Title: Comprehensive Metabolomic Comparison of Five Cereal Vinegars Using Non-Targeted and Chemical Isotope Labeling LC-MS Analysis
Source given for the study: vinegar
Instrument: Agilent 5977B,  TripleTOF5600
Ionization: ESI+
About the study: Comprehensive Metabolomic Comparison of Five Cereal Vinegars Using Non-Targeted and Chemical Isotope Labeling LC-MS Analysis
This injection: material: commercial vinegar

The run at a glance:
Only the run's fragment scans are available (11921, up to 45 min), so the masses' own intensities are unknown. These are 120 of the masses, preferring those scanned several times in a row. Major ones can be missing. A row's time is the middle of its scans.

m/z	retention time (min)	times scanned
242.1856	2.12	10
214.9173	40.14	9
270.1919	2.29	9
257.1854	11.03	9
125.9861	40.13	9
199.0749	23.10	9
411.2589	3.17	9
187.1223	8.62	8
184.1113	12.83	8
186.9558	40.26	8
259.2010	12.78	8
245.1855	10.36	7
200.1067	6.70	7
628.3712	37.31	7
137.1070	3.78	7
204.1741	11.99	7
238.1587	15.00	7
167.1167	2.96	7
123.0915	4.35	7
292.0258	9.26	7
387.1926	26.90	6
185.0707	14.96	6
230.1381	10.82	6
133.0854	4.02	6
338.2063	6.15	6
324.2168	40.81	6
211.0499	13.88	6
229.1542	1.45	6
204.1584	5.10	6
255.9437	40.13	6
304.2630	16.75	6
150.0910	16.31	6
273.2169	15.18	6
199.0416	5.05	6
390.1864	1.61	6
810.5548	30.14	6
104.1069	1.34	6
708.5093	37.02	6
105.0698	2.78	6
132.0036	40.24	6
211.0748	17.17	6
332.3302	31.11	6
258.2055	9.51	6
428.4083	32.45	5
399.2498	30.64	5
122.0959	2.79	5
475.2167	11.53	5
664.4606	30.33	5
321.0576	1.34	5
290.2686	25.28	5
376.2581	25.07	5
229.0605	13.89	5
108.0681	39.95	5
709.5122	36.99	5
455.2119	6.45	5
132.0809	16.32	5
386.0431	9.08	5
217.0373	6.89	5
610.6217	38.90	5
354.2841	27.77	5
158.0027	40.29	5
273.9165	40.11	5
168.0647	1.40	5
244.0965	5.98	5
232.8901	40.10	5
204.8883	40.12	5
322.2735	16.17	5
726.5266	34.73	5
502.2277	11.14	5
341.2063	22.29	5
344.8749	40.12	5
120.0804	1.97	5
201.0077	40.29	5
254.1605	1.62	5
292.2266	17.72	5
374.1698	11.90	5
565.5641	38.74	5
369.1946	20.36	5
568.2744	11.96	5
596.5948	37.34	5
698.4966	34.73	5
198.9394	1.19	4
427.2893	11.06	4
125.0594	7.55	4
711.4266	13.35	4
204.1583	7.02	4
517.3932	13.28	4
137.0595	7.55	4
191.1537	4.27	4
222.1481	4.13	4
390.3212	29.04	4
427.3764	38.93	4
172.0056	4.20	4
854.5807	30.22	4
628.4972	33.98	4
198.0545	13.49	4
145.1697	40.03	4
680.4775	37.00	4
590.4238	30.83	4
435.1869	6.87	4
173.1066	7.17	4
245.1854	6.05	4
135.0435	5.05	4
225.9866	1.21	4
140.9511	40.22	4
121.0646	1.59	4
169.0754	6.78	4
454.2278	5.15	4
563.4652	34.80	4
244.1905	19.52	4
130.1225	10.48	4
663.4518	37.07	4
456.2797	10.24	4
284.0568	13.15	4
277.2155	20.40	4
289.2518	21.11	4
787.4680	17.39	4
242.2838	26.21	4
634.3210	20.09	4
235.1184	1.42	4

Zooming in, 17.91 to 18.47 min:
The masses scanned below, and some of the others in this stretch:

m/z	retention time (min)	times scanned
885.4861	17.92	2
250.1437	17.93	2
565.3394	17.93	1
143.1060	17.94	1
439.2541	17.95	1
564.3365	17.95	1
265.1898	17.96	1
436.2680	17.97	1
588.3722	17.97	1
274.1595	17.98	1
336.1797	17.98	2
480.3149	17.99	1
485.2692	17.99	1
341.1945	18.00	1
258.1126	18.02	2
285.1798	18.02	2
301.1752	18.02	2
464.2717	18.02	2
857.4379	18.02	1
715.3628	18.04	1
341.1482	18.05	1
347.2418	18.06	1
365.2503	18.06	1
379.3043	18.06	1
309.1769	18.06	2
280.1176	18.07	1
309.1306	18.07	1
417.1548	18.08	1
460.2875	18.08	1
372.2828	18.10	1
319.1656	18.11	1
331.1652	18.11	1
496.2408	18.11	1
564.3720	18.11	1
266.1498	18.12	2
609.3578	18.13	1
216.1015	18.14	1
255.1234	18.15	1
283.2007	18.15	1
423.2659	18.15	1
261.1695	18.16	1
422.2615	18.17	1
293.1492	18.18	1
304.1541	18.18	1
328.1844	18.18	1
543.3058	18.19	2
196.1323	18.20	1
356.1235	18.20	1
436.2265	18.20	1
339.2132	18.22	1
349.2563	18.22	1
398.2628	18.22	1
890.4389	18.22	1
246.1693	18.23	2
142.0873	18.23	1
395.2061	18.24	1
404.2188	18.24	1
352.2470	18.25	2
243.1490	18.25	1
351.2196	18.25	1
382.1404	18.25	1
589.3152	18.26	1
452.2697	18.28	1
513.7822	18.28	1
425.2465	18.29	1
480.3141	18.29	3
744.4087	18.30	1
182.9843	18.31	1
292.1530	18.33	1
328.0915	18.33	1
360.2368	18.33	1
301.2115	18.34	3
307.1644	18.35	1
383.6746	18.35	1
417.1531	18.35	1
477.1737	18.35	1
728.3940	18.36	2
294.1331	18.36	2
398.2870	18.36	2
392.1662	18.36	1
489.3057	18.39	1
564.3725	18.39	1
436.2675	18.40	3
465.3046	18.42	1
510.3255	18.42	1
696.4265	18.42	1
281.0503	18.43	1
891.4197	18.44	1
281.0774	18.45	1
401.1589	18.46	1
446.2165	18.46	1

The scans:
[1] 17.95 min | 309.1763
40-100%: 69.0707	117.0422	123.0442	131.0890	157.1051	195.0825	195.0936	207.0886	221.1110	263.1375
Small ions: 69.0707 C5H9+.

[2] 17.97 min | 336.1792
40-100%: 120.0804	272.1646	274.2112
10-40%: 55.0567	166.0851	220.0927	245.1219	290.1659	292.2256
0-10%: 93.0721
Likely formula C18H25NO5 ([M+H]+, ion C18H26NO5+). Class: Carboxylic acids and derivatives. A better scan would help confirm this.
Candidates for C18H25NO5 [M+H]+, with the chance of each: 9-[[(1S)-1-carboxy-2-phenylethyl]amino]-9-oxononanoic acid, O=C(O)CCCCCCCC(=O)NC(Cc1ccccc1)C(=O)O (in silico), p=0.19 | other, p=0.81
Annotated peaks: m/z 272.1646 C17H22NO2+ | m/z 245.1219 C18H15N+• | m/z 120.0804 C8H10N+

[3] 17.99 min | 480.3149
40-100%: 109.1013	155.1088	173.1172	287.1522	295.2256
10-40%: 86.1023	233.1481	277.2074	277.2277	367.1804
The ion is C23H46NO9+. A better scan would help confirm this.

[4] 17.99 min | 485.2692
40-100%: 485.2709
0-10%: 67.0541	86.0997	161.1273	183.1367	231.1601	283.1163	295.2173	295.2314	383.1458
Ion formula probably C23H42NaO9+. This ion alone may not settle the call.

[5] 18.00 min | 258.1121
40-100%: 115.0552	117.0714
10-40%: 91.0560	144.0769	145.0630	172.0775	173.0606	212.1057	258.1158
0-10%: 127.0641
Ion formula probably C15H16NO3+. This spectrum alone may not be enough to confirm it.

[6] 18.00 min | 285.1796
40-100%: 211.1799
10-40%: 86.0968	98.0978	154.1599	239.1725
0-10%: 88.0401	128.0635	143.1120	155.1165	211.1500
Likely formula C14H24N2O4 ([M+H]+, ion C14H25N2O4+). Class: Carboxylic acids and derivatives.
Annotated peaks: m/z 211.1799 C12H23N2O+ | m/z 154.1599 C10H20N+ | m/z 88.0401 C3H6NO2+ | m/z 86.0968 C5H12N+

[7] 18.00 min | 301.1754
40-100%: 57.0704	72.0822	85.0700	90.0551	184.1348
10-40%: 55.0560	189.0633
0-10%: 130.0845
Ion formula probably C14H25N2O5+. This spectrum alone may not be enough to confirm it.

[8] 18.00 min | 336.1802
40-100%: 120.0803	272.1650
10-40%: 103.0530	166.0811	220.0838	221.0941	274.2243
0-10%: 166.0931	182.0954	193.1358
Losses from the precursor: CH2O2 + H2O to 272.1650. Small ions: 120.0803 C8H10N+. Commonly read as 120.0803 (phenylalanine immonium), though other structures fit.

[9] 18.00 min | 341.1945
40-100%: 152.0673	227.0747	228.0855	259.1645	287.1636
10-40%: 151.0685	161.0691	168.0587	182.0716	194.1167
Losses from the precursor: 3 H2O to 287.1636.

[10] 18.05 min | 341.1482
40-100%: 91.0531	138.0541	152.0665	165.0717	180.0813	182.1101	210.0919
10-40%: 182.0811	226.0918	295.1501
Likely formula C19H20N2O4 ([M+H]+, ion C19H21N2O4+).

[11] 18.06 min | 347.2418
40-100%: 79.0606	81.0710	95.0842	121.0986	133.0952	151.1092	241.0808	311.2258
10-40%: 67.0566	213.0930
Ion formula probably C18H35O6+.

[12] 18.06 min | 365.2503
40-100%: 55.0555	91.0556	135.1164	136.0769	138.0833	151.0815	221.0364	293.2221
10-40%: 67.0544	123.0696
Ion formula probably C18H37O7+. This ion alone may not settle the call.

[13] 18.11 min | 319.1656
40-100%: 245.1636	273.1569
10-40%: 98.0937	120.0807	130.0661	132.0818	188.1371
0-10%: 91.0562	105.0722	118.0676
Small ions: 132.0818 C9H10N+, 130.0661 C9H8N+, 120.0807 C8H10N+. Commonly read as 120.0807 (phenylalanine immonium), though other structures fit.

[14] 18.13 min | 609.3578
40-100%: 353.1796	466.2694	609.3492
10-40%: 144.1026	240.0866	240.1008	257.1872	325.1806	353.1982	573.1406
Small ions: 144.1026 C7H14NO2+.

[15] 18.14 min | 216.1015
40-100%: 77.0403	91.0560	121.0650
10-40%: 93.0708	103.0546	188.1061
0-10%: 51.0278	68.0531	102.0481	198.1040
Ion formula probably C13H14NO2+. This spectrum alone may not be enough to confirm it.
Annotated peaks: m/z 188.1061 C12H14NO+ | m/z 121.0650 C8H9O+ | m/z 103.0546 C8H7+ | m/z 93.0708 C7H9+

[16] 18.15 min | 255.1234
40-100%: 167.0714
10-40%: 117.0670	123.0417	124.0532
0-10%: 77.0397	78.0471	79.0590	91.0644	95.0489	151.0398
Small ions: 77.0397 C6H5+. Candidate ion formulas, none certain: C13H19O5+, score 0.14.

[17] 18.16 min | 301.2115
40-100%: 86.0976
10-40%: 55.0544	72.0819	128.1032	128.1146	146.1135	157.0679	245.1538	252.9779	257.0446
Small ions: 86.0976 C5H12N+, 72.0819 C4H10N+, 55.0544 C4H7+. Commonly read as 86.0976 (leucine or isoleucine immonium), though other structures fit.

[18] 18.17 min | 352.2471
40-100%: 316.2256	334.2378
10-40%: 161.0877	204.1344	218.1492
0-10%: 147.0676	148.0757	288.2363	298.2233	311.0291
Likely formula C20H33NO4 ([M+H]+, ion C20H34NO4+).
Annotated peaks: m/z 334.2378 C20H32NO3+ | m/z 316.2256 C20H30NO2+ | m/z 148.0757 C9H10NO+

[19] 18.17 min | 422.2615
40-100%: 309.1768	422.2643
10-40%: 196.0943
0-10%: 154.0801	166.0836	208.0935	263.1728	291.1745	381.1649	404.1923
Likely formula C20H37N3O5 ([M+Na]+, ion C20H37N3NaO5+).
Annotated peaks: m/z 422.2643 C20H37N3NaO5+ (precursor) | m/z 309.1768 C14H26N2NaO4+ | m/z 263.1728 C13H24N2NaO2+

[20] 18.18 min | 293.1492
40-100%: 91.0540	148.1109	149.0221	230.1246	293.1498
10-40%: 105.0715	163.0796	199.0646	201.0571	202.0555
Small ions: 91.0540 C7H7+. Commonly read as 91.0540 (benzyl or tropylium), though other structures fit.

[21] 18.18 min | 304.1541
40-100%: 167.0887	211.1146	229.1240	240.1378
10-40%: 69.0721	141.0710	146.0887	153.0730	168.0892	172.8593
Ion formula probably C17H22NO4+.

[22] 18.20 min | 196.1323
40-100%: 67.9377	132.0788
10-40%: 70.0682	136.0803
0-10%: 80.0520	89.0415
Ion formula probably C11H18NO2+. Much of the strong signal is not assigned to this ion.

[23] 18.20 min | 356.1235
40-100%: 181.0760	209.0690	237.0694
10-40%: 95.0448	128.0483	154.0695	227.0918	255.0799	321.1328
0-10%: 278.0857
Ion formula probably C18H18N3O5+.
Candidates for C18H17N3O5 [M+H]+, with the chance of each: COC(=O)C1(C#N)C(c2ccoc2)C(C(N)=O)N2C=C(C(C)=O)C=CC21, p=0.08 | O=C(O)CCC(NC(=O)C1=CC=CC2=Nc3ccccc3NC12)C(=O)O (in silico), p=0.08 | other, p=0.84
Annotated peaks: m/z 255.0799 C17H9N3+• | m/z 209.0690 C10H11NO4+• | m/z 181.0760 C12H9N2+

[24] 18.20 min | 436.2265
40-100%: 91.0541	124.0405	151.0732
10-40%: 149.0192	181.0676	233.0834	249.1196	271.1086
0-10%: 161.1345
Small ions: 124.0405 C6H6NO2+, 91.0541 C7H7+. Commonly read as 91.0541 (benzyl or tropylium), though other structures fit.

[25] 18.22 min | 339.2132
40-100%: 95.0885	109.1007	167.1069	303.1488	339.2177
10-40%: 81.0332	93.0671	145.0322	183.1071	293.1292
Small ions: 109.1007 C8H13+.

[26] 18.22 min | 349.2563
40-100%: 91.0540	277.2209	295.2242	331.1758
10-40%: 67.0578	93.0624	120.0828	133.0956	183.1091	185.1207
Losses from the precursor: 3 H2O to 295.2242. Small ions: 91.0540 C7H7+. Commonly read as 91.0540 (benzyl or tropylium), though other structures fit.

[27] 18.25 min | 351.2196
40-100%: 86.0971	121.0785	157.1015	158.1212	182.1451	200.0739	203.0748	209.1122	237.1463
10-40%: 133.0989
Small ions: 157.1015 C12H13+, 86.0971 C5H12N+. Commonly read as 86.0971 (leucine or isoleucine immonium), though other structures fit.

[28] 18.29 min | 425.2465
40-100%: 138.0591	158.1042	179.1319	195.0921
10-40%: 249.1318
Candidate ion formulas, none certain: C22H37N2O4S+, score 0.09.

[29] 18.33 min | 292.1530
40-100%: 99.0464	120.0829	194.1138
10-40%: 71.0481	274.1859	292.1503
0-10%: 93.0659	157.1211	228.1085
Ion formula probably C16H22NO4+. A better scan would help confirm this. Much of the strong signal is not assigned to this ion.

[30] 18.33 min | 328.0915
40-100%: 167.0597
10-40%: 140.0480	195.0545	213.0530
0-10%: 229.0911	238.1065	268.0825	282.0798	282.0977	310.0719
Likely formula C16H13N3O5 ([M+H]+, ion C16H14N3O5+).
Candidates for C16H13N3O5 [M+H]+, with the chance of each: O=C(O)CC(NC(=O)c1nccc2c1[nH]c1ccccc12)C(=O)O (in silico), p=0.11 | O=C(O)CC(NC(=O)c1cc2c(cn1)[nH]c1ccccc12)C(=O)O (in silico), p=0.04 | other, p=0.85
Annotated peaks: m/z 213.0530 C11H7N3O2+• | m/z 195.0545 C12H7N2O+ | m/z 167.0597 C11H7N2+ | m/z 140.0480 C7H8O3+•

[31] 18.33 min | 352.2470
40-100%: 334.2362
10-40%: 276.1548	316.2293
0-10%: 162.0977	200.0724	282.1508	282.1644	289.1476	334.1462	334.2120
Losses from the precursor: H2O to 334.2362. Candidate ion formulas, none certain: C20H34NO4+, score 0.90. The first would be C20H33NO4 as [M+H]+. Under C20H34NO4+: assigned ions: 334.2362 C20H32NO3+, 316.2293 C20H30NO2+.

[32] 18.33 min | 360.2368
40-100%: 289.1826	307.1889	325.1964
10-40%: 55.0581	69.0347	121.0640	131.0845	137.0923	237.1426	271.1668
The ion is C18H34NO6+.

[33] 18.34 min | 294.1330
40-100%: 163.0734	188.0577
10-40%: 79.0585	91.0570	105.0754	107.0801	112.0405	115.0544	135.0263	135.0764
Ion formula probably C15H20NO5+. Much of the strong signal is not assigned to this ion.

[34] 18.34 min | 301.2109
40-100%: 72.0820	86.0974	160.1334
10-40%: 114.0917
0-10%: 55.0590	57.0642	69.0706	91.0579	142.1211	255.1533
Small ions: 86.0974 C5H12N+, 69.0706 C5H9+. Commonly read as 86.0974 (leucine or isoleucine immonium), though other structures fit.

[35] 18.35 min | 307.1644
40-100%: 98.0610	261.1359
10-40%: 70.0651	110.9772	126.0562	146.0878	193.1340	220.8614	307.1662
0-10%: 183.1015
Ion formula probably C16H23N2O4+.
Annotated peaks: m/z 307.1662 C16H23N2O4+ (precursor) | m/z 261.1359 C15H19NO3+• | m/z 193.1340 C11H17N2O+ | m/z 183.1015 C10H15O3+ | m/z 126.0562 C6H8NO2+ | m/z 98.0610 C5H8NO+ | m/z 70.0651 C4H8N+

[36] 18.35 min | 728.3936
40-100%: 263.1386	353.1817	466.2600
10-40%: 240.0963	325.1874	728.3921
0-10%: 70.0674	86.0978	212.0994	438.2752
Likely formula C36H53N7O9 ([M+H]+, ion C36H54N7O9+). Class: Polypeptides.
Candidates for C36H53N7O9 [M+H]+, with the chance of each: CCC(C)C(NC(=O)C(CCC(N)=O)NC(=O)C1CCC(=O)N1)C(=O)NC(C(=O)N1CCCC1C(=O)NC(Cc1ccccc1)C(=O)O)C(C)CC (in silico), p=0.10 | other, p=0.90
Annotated peaks: m/z 728.3921 C36H54N7O9+ (precursor) | m/z 438.2752 C26H36N3O3+ | m/z 263.1386 C14H19N2O3+

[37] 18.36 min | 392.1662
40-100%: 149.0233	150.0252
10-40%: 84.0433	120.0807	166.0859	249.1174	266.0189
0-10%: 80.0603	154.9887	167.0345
Small ions: 120.0807 C8H10N+.

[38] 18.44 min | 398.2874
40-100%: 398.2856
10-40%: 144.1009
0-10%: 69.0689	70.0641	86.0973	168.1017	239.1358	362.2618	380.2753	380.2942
Small ions: 86.0973 C5H12N+, 70.0641 C4H8N+, 69.0689 C5H9+. Commonly read as 86.0973 (leucine or isoleucine immonium), 70.0641 (proline immonium), though other structures fit. Candidate ion formulas, none certain: C20H41NNaO5+, score 0.20.

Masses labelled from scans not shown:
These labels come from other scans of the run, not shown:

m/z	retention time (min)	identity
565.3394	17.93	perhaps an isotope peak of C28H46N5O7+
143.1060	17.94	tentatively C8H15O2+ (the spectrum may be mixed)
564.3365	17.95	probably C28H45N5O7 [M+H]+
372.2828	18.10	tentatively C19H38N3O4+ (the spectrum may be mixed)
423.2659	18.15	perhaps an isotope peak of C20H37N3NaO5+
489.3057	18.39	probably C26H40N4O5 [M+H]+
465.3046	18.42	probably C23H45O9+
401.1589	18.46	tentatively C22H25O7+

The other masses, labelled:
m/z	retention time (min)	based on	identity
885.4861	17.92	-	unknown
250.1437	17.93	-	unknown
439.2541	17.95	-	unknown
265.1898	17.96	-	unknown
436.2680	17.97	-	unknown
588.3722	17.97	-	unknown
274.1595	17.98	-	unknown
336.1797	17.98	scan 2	probably C18H25NO5 [M+H]+
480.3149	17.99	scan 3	probably C23H46NO9+
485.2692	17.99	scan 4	tentatively C23H42NaO9+
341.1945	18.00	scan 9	unknown
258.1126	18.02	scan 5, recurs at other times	tentatively C15H16NO3+ (perhaps background, or a peak's tail)
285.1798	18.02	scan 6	probably C14H24N2O4 [M+H]+
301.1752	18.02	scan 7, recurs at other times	tentatively C14H25N2O5+ (perhaps background, or a peak's tail)
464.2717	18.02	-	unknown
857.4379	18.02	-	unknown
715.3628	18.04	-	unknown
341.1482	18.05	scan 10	probably C19H20N2O4 [M+H]+
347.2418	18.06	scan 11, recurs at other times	tentatively C18H35O6+ (perhaps background, or a peak's tail)
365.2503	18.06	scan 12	tentatively C18H37O7+
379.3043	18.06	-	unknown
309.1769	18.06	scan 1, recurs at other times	unknown (perhaps background, or a peak's tail)
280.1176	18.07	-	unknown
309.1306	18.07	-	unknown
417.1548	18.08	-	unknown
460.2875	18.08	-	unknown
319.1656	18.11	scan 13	unknown
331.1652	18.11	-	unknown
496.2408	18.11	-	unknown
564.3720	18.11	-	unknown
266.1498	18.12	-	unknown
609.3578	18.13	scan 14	unknown
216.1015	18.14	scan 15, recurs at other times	tentatively C13H14NO2+ (perhaps background, or a peak's tail)
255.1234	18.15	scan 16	unknown
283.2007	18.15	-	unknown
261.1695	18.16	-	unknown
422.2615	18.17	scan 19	probably C20H37N3O5 [M+Na]+
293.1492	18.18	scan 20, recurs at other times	unknown (perhaps background, or a peak's tail)
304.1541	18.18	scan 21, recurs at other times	tentatively C17H22NO4+ (perhaps background, or a peak's tail)
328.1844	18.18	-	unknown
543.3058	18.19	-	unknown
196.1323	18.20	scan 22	tentatively C11H18NO2+ (the spectrum may be mixed)
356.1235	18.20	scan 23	tentatively C18H18N3O5+
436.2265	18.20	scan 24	unknown
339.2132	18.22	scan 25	unknown
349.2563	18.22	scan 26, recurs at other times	unknown (perhaps background, or a peak's tail)
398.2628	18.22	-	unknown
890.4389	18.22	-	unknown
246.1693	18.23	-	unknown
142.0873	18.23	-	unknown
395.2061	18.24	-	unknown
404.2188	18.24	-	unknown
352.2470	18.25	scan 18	probably C20H33NO4 [M+H]+
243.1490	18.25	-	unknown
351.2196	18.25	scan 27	unknown
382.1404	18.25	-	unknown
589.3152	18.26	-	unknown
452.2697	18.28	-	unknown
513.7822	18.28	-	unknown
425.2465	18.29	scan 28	unknown
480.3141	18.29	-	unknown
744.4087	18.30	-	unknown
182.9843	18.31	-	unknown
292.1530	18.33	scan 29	tentatively C16H22NO4+ (the spectrum may be mixed)
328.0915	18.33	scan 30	probably C16H13N3O5 [M+H]+
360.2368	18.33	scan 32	probably C18H34NO6+
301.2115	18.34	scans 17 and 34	unknown
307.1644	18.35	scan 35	tentatively C16H23N2O4+
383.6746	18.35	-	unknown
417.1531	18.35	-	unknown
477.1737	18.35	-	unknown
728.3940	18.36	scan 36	probably C36H53N7O9 [M+H]+
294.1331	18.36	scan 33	tentatively C15H20NO5+ (the spectrum may be mixed)
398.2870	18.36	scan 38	unknown
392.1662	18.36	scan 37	unknown
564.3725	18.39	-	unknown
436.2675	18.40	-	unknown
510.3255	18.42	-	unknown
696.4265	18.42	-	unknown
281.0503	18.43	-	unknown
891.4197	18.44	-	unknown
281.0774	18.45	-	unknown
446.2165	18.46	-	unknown